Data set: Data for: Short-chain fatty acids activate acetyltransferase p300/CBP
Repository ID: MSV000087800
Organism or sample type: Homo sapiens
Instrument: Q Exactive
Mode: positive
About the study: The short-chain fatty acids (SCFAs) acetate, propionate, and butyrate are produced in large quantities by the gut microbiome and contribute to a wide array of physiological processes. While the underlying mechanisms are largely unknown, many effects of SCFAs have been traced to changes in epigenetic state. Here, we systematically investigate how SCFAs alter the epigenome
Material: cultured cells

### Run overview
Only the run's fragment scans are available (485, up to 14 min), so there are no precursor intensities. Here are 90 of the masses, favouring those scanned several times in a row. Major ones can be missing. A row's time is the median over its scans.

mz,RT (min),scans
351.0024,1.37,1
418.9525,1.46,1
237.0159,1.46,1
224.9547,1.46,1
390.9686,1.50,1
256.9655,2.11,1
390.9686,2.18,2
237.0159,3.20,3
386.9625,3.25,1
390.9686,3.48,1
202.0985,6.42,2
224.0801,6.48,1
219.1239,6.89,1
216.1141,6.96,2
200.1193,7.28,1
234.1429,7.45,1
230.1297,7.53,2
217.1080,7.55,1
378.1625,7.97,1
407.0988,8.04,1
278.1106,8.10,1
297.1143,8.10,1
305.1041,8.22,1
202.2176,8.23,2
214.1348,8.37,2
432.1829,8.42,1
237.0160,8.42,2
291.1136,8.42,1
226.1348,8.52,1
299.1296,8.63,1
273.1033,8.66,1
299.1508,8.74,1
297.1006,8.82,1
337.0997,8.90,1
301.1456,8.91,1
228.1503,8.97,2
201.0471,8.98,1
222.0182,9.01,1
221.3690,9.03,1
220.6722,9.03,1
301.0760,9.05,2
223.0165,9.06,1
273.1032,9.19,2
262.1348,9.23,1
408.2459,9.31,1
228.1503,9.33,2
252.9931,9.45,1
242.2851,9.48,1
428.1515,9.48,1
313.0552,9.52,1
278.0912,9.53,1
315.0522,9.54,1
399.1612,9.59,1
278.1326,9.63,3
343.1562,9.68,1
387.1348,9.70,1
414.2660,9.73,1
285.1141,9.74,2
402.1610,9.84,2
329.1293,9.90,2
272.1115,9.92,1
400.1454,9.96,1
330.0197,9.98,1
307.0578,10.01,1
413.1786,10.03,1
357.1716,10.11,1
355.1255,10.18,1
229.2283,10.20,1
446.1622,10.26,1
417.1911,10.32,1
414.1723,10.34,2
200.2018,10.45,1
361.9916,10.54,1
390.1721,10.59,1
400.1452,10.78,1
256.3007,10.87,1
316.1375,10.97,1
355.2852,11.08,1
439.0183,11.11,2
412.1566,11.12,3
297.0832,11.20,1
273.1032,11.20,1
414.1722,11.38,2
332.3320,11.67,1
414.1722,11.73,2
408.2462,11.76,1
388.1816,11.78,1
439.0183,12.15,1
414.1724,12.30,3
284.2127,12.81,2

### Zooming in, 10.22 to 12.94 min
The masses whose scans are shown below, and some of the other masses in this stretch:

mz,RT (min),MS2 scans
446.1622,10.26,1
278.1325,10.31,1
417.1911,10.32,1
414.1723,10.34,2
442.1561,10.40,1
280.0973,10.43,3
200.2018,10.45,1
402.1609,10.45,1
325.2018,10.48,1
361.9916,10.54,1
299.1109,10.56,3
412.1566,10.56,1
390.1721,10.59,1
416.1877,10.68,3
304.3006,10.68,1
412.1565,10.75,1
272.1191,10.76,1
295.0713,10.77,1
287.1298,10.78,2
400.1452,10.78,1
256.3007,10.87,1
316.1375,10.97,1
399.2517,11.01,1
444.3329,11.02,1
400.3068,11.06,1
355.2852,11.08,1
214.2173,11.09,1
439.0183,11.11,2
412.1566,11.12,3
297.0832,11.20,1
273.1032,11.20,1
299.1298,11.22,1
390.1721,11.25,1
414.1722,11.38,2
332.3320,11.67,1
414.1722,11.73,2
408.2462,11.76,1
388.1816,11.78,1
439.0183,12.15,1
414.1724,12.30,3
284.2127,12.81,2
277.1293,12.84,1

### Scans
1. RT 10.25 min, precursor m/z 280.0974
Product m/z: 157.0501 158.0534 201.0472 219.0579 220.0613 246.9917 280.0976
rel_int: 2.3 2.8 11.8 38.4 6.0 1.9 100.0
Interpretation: Best ion formula, uncertain: C18H16OP+. The selected precursor is its M+1 isotope peak.

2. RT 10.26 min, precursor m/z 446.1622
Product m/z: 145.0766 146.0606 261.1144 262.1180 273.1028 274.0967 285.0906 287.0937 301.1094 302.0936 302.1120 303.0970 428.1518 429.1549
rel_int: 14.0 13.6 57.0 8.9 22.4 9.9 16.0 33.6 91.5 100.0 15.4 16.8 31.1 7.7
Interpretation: Neutral losses: H2O to 428.1518. Small ions: 145.0766 C9H9N2+. Formula candidates: C19H24N7O4S+ 0.37.

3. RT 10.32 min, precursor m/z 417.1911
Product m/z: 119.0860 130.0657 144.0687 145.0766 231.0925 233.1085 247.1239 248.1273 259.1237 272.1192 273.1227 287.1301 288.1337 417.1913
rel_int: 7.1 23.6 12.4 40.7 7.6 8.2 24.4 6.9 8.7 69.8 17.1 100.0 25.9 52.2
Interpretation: Small ions: 145.0766 C9H9N2+, 130.0657 C9H8N+, 119.0860 C9H11+.

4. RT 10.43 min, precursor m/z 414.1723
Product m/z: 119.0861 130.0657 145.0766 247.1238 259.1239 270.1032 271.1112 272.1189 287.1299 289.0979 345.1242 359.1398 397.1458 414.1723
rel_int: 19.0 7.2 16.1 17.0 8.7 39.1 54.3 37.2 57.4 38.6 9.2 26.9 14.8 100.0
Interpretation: Neutral losses: NH3 to 397.1458. Small ions: 145.0766 C9H9N2+, 130.0657 C9H8N+, 119.0861 C9H11+.

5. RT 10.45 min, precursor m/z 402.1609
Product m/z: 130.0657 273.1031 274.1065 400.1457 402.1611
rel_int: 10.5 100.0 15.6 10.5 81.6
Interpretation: Small ions: 130.0657 C9H8N+.

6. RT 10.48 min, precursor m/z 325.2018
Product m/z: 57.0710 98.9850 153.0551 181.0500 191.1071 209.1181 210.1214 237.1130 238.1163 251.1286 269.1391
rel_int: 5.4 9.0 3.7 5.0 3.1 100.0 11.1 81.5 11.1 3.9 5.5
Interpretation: C18H29O5+; most likely C18H28O5 as [M+H]+. No structure assigned.
Peaks:
- 269.1391 = C14H21O5+ (C4H8 lost)
- 237.1130 = C13H17O4+ (C5H12O lost)
- 209.1181 = C12H17O3+
- 181.0500 = C9H9O4+
- 57.0710 = C4H9+

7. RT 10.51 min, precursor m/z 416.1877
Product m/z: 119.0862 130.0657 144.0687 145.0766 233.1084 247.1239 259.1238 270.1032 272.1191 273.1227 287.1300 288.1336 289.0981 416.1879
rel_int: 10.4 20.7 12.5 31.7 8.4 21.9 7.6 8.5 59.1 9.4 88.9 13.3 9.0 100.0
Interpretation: Small ions: 145.0766 C9H9N2+, 130.0657 C9H8N+, 119.0862 C9H11+.

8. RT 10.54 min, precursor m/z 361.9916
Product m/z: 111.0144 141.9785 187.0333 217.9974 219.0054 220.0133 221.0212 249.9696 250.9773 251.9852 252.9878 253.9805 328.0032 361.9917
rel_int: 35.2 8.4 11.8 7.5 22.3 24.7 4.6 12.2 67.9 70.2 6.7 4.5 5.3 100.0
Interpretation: Formula candidates: C14H8N3O5S2+ 0.60. The first would be C14H7N3O5S2 as [M+H]+.

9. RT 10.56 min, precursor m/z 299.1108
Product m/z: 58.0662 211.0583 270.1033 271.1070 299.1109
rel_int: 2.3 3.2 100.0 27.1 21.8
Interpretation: Composition C12H20NaO7+; not identified further. Some main peaks are unassigned, so the spectrum may be mixed.

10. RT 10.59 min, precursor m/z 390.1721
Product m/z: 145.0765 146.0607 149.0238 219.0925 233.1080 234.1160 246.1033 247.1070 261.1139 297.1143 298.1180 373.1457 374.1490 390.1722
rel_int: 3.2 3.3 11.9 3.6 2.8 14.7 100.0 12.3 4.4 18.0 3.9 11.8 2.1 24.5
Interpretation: Best ion formula, uncertain: C25H20N5+.
Peaks:
- 390.1722 = C25H20N5+ precursor
- 373.1457 = C25H17N4+ (NH3 lost)
- 297.1143 = C19H13N4+ (C6H7N lost)
- 261.1139 = C16H13N4+
- 246.1033 = C16H12N3+
- 234.1160 = C16H14N2+•

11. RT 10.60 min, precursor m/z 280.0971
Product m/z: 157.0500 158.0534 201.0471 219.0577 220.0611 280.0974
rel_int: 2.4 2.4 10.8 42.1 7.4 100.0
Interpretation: Best ion formula, uncertain: C18H16OP+. The selected precursor is its M+1 isotope peak.

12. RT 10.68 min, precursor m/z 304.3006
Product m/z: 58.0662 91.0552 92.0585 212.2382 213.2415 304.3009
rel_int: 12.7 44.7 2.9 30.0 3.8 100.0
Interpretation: Best ion formula, uncertain: C21H38N+. The call may need more than this one scan.
Peaks:
- 304.3009 = C21H38N+ precursor
- 212.2382 = C14H30N+ (C7H8 lost)
- 91.0552 = C7H7+
- 58.0662 = C3H8N+
Chance of each structure for C21H38N [M]+:
- Benzododecinium, CCCCCCCCCCCC[N+](C)(C)Cc1ccccc1, p=0.47
- none of these, p=0.53

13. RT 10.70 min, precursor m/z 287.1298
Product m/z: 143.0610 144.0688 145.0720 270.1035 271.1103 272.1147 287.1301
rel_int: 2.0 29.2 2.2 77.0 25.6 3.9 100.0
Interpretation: Best ion formula, uncertain: C18H15N4+.
Peaks:
- 287.1301 = C18H15N4+ precursor
- 270.1035 = C18H12N3+ (NH3 lost)
- 144.0688 = C9H8N2+•
Chance of each structure for C18H14N4 [M+H]+:
- Nc1ccc(-c2ccc(N)c3cccnc23)c2ncccc12 (in silico), p=0.11
- none of these, p=0.89

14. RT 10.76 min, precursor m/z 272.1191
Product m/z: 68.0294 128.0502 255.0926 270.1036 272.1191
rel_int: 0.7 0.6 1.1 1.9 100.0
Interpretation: Composition C18H14N3+; not identified further.

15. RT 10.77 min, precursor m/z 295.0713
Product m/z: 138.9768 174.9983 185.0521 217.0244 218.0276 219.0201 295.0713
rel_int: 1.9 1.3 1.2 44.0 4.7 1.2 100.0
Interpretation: [M+H]+ of C18H15PS, probably Triphenylphosphine sulfide, S=P(c1ccccc1)(c1ccccc1)c1ccccc1. Likely class: Benzene and substituted derivatives.
Peaks:
- 295.0713 = C18H16PS+ precursor
- 217.0244 = C12H10PS+ (C6H6 lost)
- 138.9768 = C6H4PS+
Chance of each structure for C18H15PS [M+H]+:
- Triphenylphosphine sulfide, S=P(c1ccccc1)(c1ccccc1)c1ccccc1, p=0.84
- 2-diphenylphosphanylbenzenethiol, Sc1ccccc1P(c1ccccc1)c1ccccc1, p=0.04
- none of these, p=0.12

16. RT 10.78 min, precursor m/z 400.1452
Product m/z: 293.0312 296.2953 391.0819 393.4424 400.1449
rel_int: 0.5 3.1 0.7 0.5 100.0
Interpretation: Best ion formula, uncertain: C19H22N5O3S+.

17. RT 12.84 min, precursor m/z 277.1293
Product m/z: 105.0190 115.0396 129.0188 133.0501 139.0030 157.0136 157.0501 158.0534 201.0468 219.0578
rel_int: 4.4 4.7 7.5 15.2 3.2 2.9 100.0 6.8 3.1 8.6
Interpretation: Triethyl citrate, C12H20O7, [M+H]+, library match (level 2). SMILES CCOC(=O)CC(O)(CC(=O)OCC)C(=O)OCC.
Peaks:
- 157.0501 = C7H9O4+
- 133.0501 = C5H9O4+
- 129.0188 = C5H5O4+
- 115.0396 = C5H7O3+
- 105.0190 = C3H5O4+

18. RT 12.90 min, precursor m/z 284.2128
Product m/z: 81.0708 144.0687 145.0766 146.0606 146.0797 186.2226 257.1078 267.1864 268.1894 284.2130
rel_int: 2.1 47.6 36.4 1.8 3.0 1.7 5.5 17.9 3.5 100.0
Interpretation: Best formula C18H25N3 as [M+H]+; not identified further.
Peaks:
- 284.2130 = C18H26N3+ precursor
- 267.1864 = C18H23N2+ (NH3 lost)
- 145.0766 = C9H9N2+
- 144.0687 = C9H8N2+•
- 81.0708 = C6H9+

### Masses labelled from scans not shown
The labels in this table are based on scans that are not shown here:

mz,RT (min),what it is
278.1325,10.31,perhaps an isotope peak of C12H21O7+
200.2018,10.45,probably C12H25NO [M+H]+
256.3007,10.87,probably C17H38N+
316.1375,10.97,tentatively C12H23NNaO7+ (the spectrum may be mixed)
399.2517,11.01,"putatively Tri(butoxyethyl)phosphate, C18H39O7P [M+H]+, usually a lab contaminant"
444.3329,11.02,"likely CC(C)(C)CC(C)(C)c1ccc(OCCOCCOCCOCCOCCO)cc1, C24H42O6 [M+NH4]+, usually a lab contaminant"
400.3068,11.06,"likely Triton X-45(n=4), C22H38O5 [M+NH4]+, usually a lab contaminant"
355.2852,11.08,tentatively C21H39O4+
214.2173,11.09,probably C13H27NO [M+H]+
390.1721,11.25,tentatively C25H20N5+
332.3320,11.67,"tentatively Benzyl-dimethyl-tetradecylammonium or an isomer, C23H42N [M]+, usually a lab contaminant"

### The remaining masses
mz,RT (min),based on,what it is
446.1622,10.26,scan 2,not assigned
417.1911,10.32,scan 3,not assigned
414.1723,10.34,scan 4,not assigned
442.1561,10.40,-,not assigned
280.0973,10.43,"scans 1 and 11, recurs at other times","perhaps an isotope peak of C18H16OP+ (perhaps background, or a peak's tail)"
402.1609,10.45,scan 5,not assigned
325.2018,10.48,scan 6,probably C18H28O5 [M+H]+
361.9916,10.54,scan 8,not assigned
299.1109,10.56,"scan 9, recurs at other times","probably C12H20NaO7+ (the spectrum may be mixed) (perhaps background, or a peak's tail)"
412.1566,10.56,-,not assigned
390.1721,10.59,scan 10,tentatively C25H20N5+
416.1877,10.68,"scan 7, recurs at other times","not assigned (perhaps background, or a peak's tail)"
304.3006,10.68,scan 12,tentatively C21H38N+
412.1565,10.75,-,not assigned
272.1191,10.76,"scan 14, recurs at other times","probably C18H14N3+ (perhaps background, or a peak's tail)"
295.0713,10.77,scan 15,"likely Triphenylphosphine sulfide, C18H15PS [M+H]+, usually a lab contaminant"
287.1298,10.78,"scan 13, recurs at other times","tentatively C18H15N4+ (perhaps background, or a peak's tail)"
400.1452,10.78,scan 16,tentatively C19H22N5O3S+
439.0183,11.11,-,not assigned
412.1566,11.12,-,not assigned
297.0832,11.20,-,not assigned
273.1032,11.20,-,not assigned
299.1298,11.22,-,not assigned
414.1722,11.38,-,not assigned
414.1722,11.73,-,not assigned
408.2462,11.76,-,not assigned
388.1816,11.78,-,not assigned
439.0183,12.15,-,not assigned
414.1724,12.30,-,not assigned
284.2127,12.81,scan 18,probably C18H25N3 [M+H]+
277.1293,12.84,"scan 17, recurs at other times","putatively Triethyl citrate, C12H20O7 [M+H]+, usually a lab contaminant (perhaps background, or a peak's tail)"